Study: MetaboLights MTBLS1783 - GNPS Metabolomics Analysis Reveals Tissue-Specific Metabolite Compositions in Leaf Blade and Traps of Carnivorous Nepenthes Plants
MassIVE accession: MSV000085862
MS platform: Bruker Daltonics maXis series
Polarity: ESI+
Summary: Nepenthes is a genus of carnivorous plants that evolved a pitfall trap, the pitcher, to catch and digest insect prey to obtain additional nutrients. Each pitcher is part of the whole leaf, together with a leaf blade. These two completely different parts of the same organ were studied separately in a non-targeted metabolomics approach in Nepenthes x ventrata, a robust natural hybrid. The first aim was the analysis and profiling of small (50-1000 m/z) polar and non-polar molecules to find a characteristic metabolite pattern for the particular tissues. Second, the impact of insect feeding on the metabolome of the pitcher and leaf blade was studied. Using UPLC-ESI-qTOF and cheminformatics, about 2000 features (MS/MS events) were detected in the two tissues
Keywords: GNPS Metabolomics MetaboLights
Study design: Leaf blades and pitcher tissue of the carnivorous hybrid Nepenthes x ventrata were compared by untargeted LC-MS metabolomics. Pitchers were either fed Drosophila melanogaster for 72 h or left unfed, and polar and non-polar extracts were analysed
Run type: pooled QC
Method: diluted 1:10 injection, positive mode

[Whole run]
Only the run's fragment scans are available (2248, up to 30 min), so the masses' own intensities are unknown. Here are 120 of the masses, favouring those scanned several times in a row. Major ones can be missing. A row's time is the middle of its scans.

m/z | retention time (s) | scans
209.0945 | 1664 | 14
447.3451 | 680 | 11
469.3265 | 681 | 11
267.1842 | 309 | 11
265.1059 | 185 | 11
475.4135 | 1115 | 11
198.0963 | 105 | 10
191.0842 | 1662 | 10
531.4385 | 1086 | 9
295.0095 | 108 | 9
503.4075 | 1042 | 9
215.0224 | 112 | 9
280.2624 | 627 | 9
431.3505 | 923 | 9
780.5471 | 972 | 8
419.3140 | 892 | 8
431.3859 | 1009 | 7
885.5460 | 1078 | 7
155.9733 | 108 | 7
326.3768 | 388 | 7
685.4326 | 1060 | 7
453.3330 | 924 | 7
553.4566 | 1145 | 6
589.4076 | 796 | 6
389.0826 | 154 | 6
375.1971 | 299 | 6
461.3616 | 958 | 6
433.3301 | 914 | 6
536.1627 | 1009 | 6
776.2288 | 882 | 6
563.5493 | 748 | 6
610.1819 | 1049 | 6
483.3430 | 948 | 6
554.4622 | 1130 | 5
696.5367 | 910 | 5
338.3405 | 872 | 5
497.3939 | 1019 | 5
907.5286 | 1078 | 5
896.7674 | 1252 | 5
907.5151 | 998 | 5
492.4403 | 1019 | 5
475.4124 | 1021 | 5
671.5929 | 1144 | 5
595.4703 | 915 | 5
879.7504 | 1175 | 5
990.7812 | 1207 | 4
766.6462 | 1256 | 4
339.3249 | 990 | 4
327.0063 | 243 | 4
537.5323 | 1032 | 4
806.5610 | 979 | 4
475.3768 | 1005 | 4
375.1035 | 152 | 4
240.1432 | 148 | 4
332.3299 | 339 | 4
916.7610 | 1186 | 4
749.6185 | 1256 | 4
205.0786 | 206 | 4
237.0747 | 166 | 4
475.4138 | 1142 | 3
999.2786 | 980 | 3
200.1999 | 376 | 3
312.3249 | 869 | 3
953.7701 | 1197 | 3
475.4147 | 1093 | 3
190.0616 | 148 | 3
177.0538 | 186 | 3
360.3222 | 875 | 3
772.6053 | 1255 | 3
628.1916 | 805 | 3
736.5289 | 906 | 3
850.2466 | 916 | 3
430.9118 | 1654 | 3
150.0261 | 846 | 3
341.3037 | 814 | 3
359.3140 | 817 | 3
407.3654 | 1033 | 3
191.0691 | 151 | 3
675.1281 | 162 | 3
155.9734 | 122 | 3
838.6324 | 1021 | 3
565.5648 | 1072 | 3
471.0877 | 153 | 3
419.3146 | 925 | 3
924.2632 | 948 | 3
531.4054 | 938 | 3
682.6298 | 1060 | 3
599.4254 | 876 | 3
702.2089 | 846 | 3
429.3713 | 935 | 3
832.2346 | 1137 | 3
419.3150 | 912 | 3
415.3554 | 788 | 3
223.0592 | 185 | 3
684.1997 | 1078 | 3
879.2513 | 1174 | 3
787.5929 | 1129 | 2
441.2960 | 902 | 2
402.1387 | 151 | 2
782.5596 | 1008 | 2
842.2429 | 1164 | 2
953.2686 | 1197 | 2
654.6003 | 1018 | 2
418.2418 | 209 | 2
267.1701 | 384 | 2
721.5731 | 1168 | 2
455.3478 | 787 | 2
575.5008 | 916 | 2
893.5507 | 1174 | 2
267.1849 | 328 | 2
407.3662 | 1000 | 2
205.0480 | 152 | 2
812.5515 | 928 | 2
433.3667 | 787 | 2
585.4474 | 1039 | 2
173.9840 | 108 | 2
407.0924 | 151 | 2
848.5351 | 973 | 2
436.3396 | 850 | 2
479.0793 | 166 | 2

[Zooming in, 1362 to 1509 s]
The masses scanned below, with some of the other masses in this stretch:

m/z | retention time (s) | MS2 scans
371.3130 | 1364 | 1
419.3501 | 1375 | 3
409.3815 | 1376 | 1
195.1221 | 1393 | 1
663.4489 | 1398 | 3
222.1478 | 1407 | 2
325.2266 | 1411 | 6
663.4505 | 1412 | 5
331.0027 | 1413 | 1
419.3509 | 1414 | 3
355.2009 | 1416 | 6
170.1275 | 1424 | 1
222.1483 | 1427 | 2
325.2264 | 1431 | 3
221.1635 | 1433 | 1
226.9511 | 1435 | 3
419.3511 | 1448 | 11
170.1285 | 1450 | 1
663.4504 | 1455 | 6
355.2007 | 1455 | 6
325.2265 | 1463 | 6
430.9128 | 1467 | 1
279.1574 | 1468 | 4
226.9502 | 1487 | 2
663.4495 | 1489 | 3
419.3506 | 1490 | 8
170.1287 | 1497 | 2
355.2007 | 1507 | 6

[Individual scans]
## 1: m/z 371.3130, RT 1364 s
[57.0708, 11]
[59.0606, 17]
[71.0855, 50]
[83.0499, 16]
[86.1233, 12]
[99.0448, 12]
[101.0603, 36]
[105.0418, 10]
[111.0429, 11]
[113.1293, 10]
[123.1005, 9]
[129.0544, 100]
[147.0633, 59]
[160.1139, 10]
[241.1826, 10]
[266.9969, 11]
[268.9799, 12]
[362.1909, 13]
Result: Composition C22H43O4+; not identified further.
Annotated peaks: 129.0544: C6H9O3+; 101.0603: C5H9O2+; 99.0448: C5H7O2+; 83.0499: C5H7O+; 71.0855: C5H11+; 57.0708: C4H9+

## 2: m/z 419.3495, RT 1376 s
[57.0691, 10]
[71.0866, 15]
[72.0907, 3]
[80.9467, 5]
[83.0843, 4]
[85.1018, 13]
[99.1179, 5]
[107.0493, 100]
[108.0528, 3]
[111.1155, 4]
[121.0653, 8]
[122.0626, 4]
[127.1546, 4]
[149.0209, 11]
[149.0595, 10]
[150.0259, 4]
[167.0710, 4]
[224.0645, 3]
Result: Likely formula C27H46O3 ([M+H]+, ion C27H47O3+). A better scan would help confirm this.
Annotated peaks: 149.0595: C9H9O2+; 121.0653: C8H9O+; 107.0493: C7H7O+; 99.1179: C7H15+; 85.1018: C6H13+; 57.0691: C4H9+
Possible structures for C27H46O3 [M+H]+ (probability): decyl 3-(3,5-ditert-butyl-4-hydroxyphenyl)propanoate, CCCCCCCCCCOC(=O)CCc1cc(C(C)(C)C)c(O)c(C(C)(C)C)c1 (0.19); octadecyl 3-(4-hydroxyphenyl)propanoate, CCCCCCCCCCCCCCCCCCOC(=O)CCc1ccc(O)cc1 (0.04); something else (0.77)

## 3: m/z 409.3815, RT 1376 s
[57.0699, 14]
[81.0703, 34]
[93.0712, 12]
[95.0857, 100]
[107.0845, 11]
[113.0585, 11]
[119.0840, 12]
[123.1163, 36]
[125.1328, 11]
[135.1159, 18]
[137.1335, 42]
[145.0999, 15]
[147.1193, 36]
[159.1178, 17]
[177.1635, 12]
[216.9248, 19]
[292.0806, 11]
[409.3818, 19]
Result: Composition C30H49+; not identified further.
Annotated peaks: 409.3818: precursor; 177.1635: C13H21+; 159.1178: C12H15+; 137.1335: C10H17+; 135.1159: C10H15+; 125.1328: C9H17+; 123.1163: C9H15+; 95.0857: C7H11+; 81.0703: C6H9+; 57.0699: C4H9+

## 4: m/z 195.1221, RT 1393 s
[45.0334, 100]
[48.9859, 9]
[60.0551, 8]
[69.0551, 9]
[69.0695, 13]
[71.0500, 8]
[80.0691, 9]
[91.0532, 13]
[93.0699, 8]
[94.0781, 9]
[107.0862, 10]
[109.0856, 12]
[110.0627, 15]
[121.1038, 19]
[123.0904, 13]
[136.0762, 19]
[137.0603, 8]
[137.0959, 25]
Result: Likely formula C8H18O5 ([M+H]+, ion C8H19O5+).

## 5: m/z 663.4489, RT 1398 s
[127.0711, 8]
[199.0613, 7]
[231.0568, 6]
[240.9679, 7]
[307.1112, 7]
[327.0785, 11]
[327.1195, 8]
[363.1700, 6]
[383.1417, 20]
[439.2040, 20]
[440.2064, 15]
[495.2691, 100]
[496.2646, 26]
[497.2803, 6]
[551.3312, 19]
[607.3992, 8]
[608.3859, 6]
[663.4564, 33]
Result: Tentative composition C42H64O4P+.

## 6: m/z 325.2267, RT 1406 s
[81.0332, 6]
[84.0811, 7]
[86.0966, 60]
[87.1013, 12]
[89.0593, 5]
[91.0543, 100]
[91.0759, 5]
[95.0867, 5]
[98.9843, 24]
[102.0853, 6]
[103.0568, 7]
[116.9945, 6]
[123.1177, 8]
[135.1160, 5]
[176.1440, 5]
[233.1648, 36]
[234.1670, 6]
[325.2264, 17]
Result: [M]+ of C21H29N2O, probably Denatonium, CC[N+](CC)(CC(=O)Nc1c(C)cccc1C)Cc1ccccc1. Likely class: Carboxylic acids and derivatives.
Annotated peaks: 325.2264: precursor; 233.1648: C14H21N2O+ (loss of C7H8); 176.1440: C12H18N+ (loss of C9H11NO); 135.1160: C10H15+ (loss of C11H14N2O); 123.1177: C9H15+; 91.0543: C7H7+ benzyl/tropylium; 86.0966: C5H12N+; 84.0811: C5H10N+; 81.0332: C5H5O+
Possible structures for C21H29N2O [M]+ (probability): Denatonium, CC[N+](CC)(CC(=O)Nc1c(C)cccc1C)Cc1ccccc1 (0.85); something else (0.15)

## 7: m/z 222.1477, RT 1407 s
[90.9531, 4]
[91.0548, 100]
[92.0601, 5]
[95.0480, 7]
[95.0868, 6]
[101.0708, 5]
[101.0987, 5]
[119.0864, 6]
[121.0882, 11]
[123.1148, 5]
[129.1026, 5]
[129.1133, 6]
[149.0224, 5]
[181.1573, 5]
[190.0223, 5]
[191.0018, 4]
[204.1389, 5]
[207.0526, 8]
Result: Composition C13H20NO2+; not identified further. A better scan would help confirm this.
Annotated peaks: 204.1389: C13H18NO+ (loss of H2O); 121.0882: C8H11N+•; 119.0864: C9H11+ (loss of C4H9NO2); 91.0548: C7H7+ (loss of C6H13NO2)

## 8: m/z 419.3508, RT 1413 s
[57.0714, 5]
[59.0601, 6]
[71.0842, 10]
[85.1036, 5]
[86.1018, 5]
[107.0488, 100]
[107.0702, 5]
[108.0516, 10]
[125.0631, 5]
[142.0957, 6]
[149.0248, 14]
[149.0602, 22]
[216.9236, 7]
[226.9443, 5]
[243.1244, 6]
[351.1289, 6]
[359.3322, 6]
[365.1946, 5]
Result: [M+H]+ of C27H46O3; a weak lead is octadecyl 3-(4-hydroxyphenyl)propanoate, CCCCCCCCCCCCCCCCCCOC(=O)CCc1ccc(O)cc1 or something close to it. A better scan would help confirm this.
Annotated peaks: 359.3322: C25H43O+ (loss of C2H4O2); 149.0602: C9H9O2+; 107.0702: C4H11O3+; 107.0488: C7H7O+

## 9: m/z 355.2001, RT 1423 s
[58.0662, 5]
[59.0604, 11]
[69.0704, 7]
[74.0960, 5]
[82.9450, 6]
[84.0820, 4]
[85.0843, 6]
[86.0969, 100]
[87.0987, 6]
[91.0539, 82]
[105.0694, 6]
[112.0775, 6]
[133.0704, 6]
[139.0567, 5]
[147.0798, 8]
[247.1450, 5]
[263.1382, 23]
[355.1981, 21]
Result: Composition C21H27N2O3+; not identified further. A better scan would help confirm this.
Annotated peaks: 355.1981: precursor; 263.1382: C14H19N2O3+ (loss of C7H8); 247.1450: C14H19N2O2+ (loss of C7H8O); 147.0798: C10H11O+; 105.0694: C8H9+; 91.0539: C7H7+; 86.0969: C5H12N+; 74.0960: C4H12N+; 69.0704: C5H9+; 59.0604: C2H7N2+

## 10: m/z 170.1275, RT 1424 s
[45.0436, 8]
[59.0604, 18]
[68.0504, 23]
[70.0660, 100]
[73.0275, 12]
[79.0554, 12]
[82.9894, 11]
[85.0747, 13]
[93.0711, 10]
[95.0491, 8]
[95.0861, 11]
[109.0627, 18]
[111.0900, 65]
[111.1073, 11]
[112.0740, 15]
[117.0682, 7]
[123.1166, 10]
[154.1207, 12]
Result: Likely formula C8H15N3O ([M+H]+, ion C8H16N3O+). A better scan would help confirm this.
Annotated peaks: 109.0627: C5H7N3+•; 95.0861: C7H11+ (loss of CH5N3O); 95.0491: C6H7O+ (loss of C2H9N3); 70.0660: C4H8N+ (loss of C4H8N2O); 68.0504: C4H6N+ (loss of C4H10N2O); 59.0604: C2H7N2+ (loss of C6H9NO)

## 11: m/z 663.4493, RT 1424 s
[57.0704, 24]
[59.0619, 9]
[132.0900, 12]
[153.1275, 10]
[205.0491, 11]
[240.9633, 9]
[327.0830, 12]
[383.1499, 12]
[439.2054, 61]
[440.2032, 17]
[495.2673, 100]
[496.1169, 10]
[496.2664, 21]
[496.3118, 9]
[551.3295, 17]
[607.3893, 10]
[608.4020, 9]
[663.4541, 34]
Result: Likely formula C42H63O4P ([M+H]+, ion C42H64O4P+). Likely class: Organic phosphoric acids and derivatives.
Annotated peaks: 663.4541: precursor; 607.3893: C38H56O4P+ (loss of C4H8); 551.3295: C34H48O4P+ (loss of C8H16); 495.2673: C30H40O4P+ (loss of C12H24); 439.2054: C26H32O4P+; 153.1275: C10H17O+; 57.0704: C4H9+
Possible structures for C42H63O4P [M+H]+ (probability): Tris(2,4-di-tert-butylphenyl)phosphate, CC(C)(C)c1ccc(OP(=O)(Oc2ccc(C(C)(C)C)cc2C(C)(C)C)Oc2ccc(C(C)(C)C)cc2C(C)(C)C)c(C(C)(C)C)c1 (0.14); tris(2,6-ditert-butylphenyl) phosphate, CC(C)(C)c1cccc(C(C)(C)C)c1OP(=O)(Oc1c(C(C)(C)C)cccc1C(C)(C)C)Oc1c(C(C)(C)C)cccc1C(C)(C)C (0.07); tris(2,3-ditert-butylphenyl) phosphate, CC(C)(C)c1cccc(OP(=O)(Oc2cccc(C(C)(C)C)c2C(C)(C)C)Oc2cccc(C(C)(C)C)c2C(C)(C)C)c1C(C)(C)C (0.05); something else (0.74)

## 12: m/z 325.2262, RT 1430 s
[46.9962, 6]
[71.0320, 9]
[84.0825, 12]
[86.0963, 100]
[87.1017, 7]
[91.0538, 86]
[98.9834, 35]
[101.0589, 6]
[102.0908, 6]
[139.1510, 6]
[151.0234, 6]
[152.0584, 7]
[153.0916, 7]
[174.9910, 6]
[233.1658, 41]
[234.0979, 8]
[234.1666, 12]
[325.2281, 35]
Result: [M]+ of C21H29N2O, probably Denatonium, CC[N+](CC)(CC(=O)Nc1c(C)cccc1C)Cc1ccccc1. Likely class: Carboxylic acids and derivatives.
Annotated peaks: 325.2281: precursor; 233.1658: C14H21N2O+ (loss of C7H8); 102.0908: C5H12NO+; 91.0538: C7H7+ benzyl/tropylium; 86.0963: C5H12N+
Possible structures for C21H29N2O [M]+ (probability): Denatonium, CC[N+](CC)(CC(=O)Nc1c(C)cccc1C)Cc1ccccc1 (0.86); something else (0.14)

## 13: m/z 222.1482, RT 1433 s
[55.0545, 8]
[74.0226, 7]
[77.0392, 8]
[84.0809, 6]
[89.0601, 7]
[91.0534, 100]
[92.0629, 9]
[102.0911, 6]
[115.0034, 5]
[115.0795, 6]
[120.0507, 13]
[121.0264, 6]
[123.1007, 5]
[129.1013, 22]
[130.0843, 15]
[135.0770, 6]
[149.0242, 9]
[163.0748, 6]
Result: Tentative composition C13H20NO2+.
Annotated peaks: 163.0748: C10H11O2+ (loss of C3H9N); 102.0911: C5H12NO+ (loss of C8H8O); 91.0534: C7H7+ (loss of C6H13NO2); 84.0809: C5H10N+ (loss of C8H10O2); 77.0392: C6H5+ (loss of C7H15NO2); 55.0545: C4H7+ (loss of C9H13NO2)

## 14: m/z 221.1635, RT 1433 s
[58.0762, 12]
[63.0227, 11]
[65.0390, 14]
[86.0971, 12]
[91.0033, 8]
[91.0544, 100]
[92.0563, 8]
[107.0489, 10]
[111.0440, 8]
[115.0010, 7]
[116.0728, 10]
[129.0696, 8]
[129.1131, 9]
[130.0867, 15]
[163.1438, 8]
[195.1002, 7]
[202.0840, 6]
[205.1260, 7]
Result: Likely formula C13H20N2O ([M+H]+, ion C13H21N2O+).
Annotated peaks: 129.0696: C10H9+; 107.0489: C7H7O+ (loss of C6H14N2); 91.0544: C7H7+ (loss of C6H14N2O); 86.0971: C5H12N+ (loss of C8H9NO); 65.0390: C5H5+ (loss of C8H16N2O); 63.0227: C5H3+ (loss of C8H18N2O)

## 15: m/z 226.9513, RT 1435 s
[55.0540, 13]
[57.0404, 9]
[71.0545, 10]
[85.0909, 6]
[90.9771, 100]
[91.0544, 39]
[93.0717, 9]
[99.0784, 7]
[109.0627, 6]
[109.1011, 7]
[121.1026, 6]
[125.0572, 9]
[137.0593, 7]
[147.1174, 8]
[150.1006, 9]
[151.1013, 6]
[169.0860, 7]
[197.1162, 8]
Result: No confident formula. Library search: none.

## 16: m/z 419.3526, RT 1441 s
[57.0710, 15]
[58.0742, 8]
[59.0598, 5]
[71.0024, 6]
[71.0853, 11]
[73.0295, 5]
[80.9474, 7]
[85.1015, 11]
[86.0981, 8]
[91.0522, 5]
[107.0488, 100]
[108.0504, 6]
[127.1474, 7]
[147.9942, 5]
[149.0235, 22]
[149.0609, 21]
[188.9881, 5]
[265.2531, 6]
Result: Fragments with one fitting formula: 85.1015 C6H13+, 71.0853 C5H11+, 59.0598 C2H7N2+. No confident formula. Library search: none.

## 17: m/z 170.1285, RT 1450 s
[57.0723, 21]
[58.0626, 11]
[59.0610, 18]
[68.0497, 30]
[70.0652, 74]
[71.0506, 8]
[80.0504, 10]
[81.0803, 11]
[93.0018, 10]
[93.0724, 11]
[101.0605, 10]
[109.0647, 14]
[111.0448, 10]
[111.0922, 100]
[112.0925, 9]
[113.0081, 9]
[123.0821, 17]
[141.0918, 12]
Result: Likely formula C8H15N3O ([M+H]+, ion C8H16N3O+). A better scan would help confirm this.
Annotated peaks: 111.0922: C6H11N2+ (loss of C2H5NO); 109.0647: C7H9O+ (loss of CH7N3); 80.0504: C5H6N+ (loss of C3H10N2O); 70.0652: C4H8N+ (loss of C4H8N2O); 68.0497: C4H6N+ (loss of C4H10N2O); 59.0610: C2H7N2+ (loss of C6H9NO)
Possible structures for C8H15N3O [M+H]+ (probability): N-[(1-methylpiperidin-4-ylidene)amino]acetamide, CC(=O)NN=C1CCN(C)CC1 (0.11); (3-ethylpent-3-en-2-ylideneamino)urea, CC=C(CC)C(C)=NNC(N)=O (0.06); 1-(3-amino-3,8-diazabicyclo[3.2.1]octan-8-yl)ethanone, CC(=O)N1C2CCC1CN(N)C2 (0.06); something else (0.77)

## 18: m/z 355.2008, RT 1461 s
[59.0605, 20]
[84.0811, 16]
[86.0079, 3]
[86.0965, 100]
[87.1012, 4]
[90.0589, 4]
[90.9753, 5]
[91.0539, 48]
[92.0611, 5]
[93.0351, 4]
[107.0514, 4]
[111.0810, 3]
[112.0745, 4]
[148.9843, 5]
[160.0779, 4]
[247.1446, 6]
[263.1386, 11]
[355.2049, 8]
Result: Fragments with one fitting formula: 91.0539 C7H7+, 86.0965 C5H12N+, 84.0811 C5H10N+, 59.0605 C2H7N2+. Commonly read as 91.0539 (benzyl or tropylium), 86.0965 (leucine or isoleucine immonium), 84.0811 (lysine or pipecolate immonium), though other structures fit. Candidate ion formulas, none certain: C21H27N2O3+, score 0.34. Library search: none.

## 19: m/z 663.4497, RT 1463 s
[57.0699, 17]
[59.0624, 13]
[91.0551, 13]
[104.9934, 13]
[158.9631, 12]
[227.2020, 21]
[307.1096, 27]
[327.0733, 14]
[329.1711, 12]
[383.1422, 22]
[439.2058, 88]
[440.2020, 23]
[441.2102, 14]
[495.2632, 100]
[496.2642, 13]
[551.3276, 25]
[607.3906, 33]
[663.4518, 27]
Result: Likely formula C42H63O4P ([M+H]+, ion C42H64O4P+).

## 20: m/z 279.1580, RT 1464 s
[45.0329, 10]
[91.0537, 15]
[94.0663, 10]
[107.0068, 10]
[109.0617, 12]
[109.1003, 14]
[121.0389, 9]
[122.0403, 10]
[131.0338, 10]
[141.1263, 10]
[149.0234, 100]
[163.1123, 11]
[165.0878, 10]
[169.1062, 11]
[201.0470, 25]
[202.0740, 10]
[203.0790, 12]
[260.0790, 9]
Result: Likely formula C16H22O4 ([M+H]+, ion C16H23O4+). Likely class: Benzene and substituted derivatives.
Annotated peaks: 163.1123: C11H15O+ (loss of C5H8O3); 149.0234: C8H5O3+ (loss of C8H18O); 131.0338: C5H7O4+ (loss of C11H16); 109.1003: C8H13+ (loss of C8H10O4); 91.0537: C7H7+ (loss of C9H16O4); 45.0329: C2H5O+
Possible structures for C16H22O4 [M+H]+ (probability): Dibutyl phthalate, CCCCOC(=O)c1ccccc1C(=O)OCCCC (0.22); Diisobutyl phthalate, CC(C)COC(=O)c1ccccc1C(=O)OCC(C)C (0.06); Octyl hydrogen phthalate, CCCCCCCCOC(=O)c1ccccc1C(=O)O (0.05); 1-O-ethyl 2-O-(2-ethylbutyl) benzene-1,2-dicarboxylate, CCOC(=O)c1ccccc1C(=O)OCC(CC)CC (in silico) (0.03); something else (0.64)

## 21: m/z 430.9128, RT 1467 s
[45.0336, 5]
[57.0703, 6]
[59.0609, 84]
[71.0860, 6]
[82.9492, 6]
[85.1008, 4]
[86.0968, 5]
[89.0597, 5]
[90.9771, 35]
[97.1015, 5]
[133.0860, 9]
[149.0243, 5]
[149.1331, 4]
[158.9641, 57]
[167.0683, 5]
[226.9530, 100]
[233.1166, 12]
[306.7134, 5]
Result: Fragments with one fitting formula: 133.0860 C6H13O3+, 97.1015 C7H13+, 89.0597 C4H9O2+, 71.0860 C5H11+, 59.0609 C2H7N2+, 57.0703 C4H9+. No confident formula. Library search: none.

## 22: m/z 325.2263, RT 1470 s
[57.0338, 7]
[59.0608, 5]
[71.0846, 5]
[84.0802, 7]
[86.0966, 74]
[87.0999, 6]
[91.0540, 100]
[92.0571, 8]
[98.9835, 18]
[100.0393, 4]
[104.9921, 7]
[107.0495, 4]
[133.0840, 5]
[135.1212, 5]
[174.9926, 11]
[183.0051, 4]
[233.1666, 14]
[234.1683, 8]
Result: [M]+ of C21H29N2O, probably Denatonium, CC[N+](CC)(CC(=O)Nc1c(C)cccc1C)Cc1ccccc1. Likely class: Carboxylic acids and derivatives.
Annotated peaks: 107.0495: C7H7O+; 91.0540: C7H7+ benzyl/tropylium; 86.0966: C5H12N+; 84.0802: C5H10N+; 71.0846: C5H11+; 59.0608: C2H7N2+; 57.0338: C3H5O+
Possible structures for C21H29N2O [M]+ (probability): Denatonium, CC[N+](CC)(CC(=O)Nc1c(C)cccc1C)Cc1ccccc1 (0.86); something else (0.14)

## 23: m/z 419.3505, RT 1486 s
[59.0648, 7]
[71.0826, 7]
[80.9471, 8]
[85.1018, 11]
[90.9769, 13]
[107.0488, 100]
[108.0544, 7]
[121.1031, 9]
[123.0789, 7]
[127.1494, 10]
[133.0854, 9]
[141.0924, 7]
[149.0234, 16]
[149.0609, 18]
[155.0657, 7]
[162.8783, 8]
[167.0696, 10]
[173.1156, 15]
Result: Likely formula C27H46O3 ([M+H]+, ion C27H47O3+).
Annotated peaks: 167.0696: C9H11O3+; 107.0488: C7H7O+; 85.1018: C6H13+

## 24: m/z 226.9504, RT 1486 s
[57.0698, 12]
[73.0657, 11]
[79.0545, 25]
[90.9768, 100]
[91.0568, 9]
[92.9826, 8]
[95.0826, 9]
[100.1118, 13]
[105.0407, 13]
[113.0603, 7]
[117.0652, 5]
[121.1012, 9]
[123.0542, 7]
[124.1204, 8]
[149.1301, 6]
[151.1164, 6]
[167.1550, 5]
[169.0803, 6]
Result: No confident formula. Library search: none.

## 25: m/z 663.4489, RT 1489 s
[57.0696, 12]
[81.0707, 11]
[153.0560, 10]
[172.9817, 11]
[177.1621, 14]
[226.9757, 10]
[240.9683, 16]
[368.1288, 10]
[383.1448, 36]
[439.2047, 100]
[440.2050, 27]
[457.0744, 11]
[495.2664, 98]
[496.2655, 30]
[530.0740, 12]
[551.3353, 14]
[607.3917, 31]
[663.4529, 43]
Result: [M+H]+ of C42H63O4P; a weak lead is Tris(2,4-di-tert-butylphenyl)phosphate, CC(C)(C)c1ccc(OP(=O)(Oc2ccc(C(C)(C)C)cc2C(C)(C)C)Oc2ccc(C(C)(C)C)cc2C(C)(C)C)c(C(C)(C)C)c1 or something close to it. Likely class: Organic phosphoric acids and derivatives.
Annotated peaks: 663.4529: precursor; 607.3917: C38H56O4P+ (loss of C4H8); 495.2664: C30H40O4P+ (loss of C12H24); 439.2047: C26H32O4P+; 81.0707: C6H9+; 57.0696: C4H9+
Possible structures for C42H63O4P [M+H]+ (probability): Tris(2,4-di-tert-butylphenyl)phosphate, CC(C)(C)c1ccc(OP(=O)(Oc2ccc(C(C)(C)C)cc2C(C)(C)C)Oc2ccc(C(C)(C)C)cc2C(C)(C)C)c(C(C)(C)C)c1 (0.22); something else (0.78)

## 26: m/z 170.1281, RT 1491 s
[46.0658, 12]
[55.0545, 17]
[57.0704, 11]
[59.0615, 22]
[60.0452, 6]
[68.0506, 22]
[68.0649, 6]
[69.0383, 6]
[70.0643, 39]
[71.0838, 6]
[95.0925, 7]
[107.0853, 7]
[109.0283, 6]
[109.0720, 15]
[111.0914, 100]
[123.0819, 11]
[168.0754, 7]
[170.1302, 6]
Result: Likely formula C8H15N3O ([M+H]+, ion C8H16N3O+). Likely class: Carboxylic acids and derivatives.
Annotated peaks: 170.1302: precursor; 111.0914: C6H11N2+ (loss of C2H5NO); 70.0643: C4H8N+ (loss of C4H8N2O); 60.0452: C2H6NO+ (loss of C6H10N2); 57.0704: C4H9+ (loss of C4H7N3O); 55.0545: C4H7+ (loss of C4H9N3O); 46.0658: C2H8N+ (loss of C6H8N2O)
Possible structures for C8H15N3O [M+H]+ (probability): N-[(1-methylpiperidin-4-ylidene)amino]acetamide, CC(=O)NN=C1CCN(C)CC1 (0.04); 3-(3-cyanopropylamino)butanamide, CC(CC(N)=O)NCCCC#N (0.03); N-[(1,2-dimethyl-3H-pyrazol-4-yl)methyl]acetamide, CC(=O)NCC1=CN(C)N(C)C1 (0.03); something else (0.90)

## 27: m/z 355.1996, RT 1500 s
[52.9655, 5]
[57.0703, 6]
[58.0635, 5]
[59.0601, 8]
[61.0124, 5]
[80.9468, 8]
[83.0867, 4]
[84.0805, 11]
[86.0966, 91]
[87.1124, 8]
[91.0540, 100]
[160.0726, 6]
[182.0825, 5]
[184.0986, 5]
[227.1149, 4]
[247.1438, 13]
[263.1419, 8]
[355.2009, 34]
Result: Candidate ion formulas, none certain: C21H27N2O3+, score 0.66. Top candidate: [M+H]+ of C21H26N2O3. If C21H27N2O3+: fragments: 247.1438 C14H19N2O2+, 91.0540 C7H7+, 86.0966 C5H12N+, 84.0805 C5H10N+, 59.0601 C2H7N2+, 57.0703 C4H9+. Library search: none.

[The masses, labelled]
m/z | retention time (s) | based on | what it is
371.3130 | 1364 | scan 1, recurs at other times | C22H43O4+ (perhaps background, or a peak's tail)
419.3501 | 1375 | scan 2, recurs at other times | probably C27H46O3 [M+H]+ (perhaps background, or a peak's tail)
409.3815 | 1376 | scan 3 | C30H49+
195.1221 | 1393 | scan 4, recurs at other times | probably C8H18O5 [M+H]+ (perhaps background, or a peak's tail)
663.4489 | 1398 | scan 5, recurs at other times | tentatively C42H64O4P+ (perhaps background, or a peak's tail)
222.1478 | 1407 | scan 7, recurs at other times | probably C13H20NO2+ (perhaps background, or a peak's tail)
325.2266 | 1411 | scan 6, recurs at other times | likely Denatonium, C21H29N2O [M]+, usually a lab contaminant (perhaps background, or a peak's tail)
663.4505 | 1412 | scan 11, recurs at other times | probably C42H63O4P [M+H]+ (perhaps background, or a peak's tail)
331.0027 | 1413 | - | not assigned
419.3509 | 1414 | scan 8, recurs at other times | tentatively octadecyl 3-(4-hydroxyphenyl)propanoate or an isomer, C27H46O3 [M+H]+, usually a lab contaminant (perhaps background, or a peak's tail)
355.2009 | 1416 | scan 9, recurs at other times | probably C21H27N2O3+ (perhaps background, or a peak's tail)
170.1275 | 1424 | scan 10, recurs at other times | probably C8H15N3O [M+H]+ (perhaps background, or a peak's tail)
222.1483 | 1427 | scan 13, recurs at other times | tentatively C13H20NO2+ (perhaps background, or a peak's tail)
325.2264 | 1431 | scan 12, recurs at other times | likely Denatonium, C21H29N2O [M]+, usually a lab contaminant (perhaps background, or a peak's tail)
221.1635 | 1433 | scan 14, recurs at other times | probably C13H20N2O [M+H]+ (perhaps background, or a peak's tail)
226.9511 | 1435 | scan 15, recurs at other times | not assigned (perhaps background, or a peak's tail)
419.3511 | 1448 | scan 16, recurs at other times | not assigned (perhaps background, or a peak's tail)
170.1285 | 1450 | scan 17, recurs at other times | probably C8H15N3O [M+H]+ (perhaps background, or a peak's tail)
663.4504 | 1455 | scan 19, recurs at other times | probably C42H63O4P [M+H]+ (perhaps background, or a peak's tail)
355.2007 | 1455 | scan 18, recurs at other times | not assigned (perhaps background, or a peak's tail)
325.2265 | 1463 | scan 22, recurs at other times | likely Denatonium, C21H29N2O [M]+, usually a lab contaminant (perhaps background, or a peak's tail)
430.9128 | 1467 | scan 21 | not assigned
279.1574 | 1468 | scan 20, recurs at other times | probably C16H22O4 [M+H]+ (perhaps background, or a peak's tail)
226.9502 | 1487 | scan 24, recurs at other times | not assigned (perhaps background, or a peak's tail)
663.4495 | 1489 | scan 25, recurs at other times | tentatively Tris(2,4-di-tert-butylphenyl)phosphate or an isomer, C42H63O4P [M+H]+, usually a lab contaminant (perhaps background, or a peak's tail)
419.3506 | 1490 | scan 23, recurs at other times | probably C27H46O3 [M+H]+ (perhaps background, or a peak's tail)
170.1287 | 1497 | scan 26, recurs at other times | probably C8H15N3O [M+H]+ (perhaps background, or a peak's tail)
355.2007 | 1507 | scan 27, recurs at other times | not assigned (perhaps background, or a peak's tail)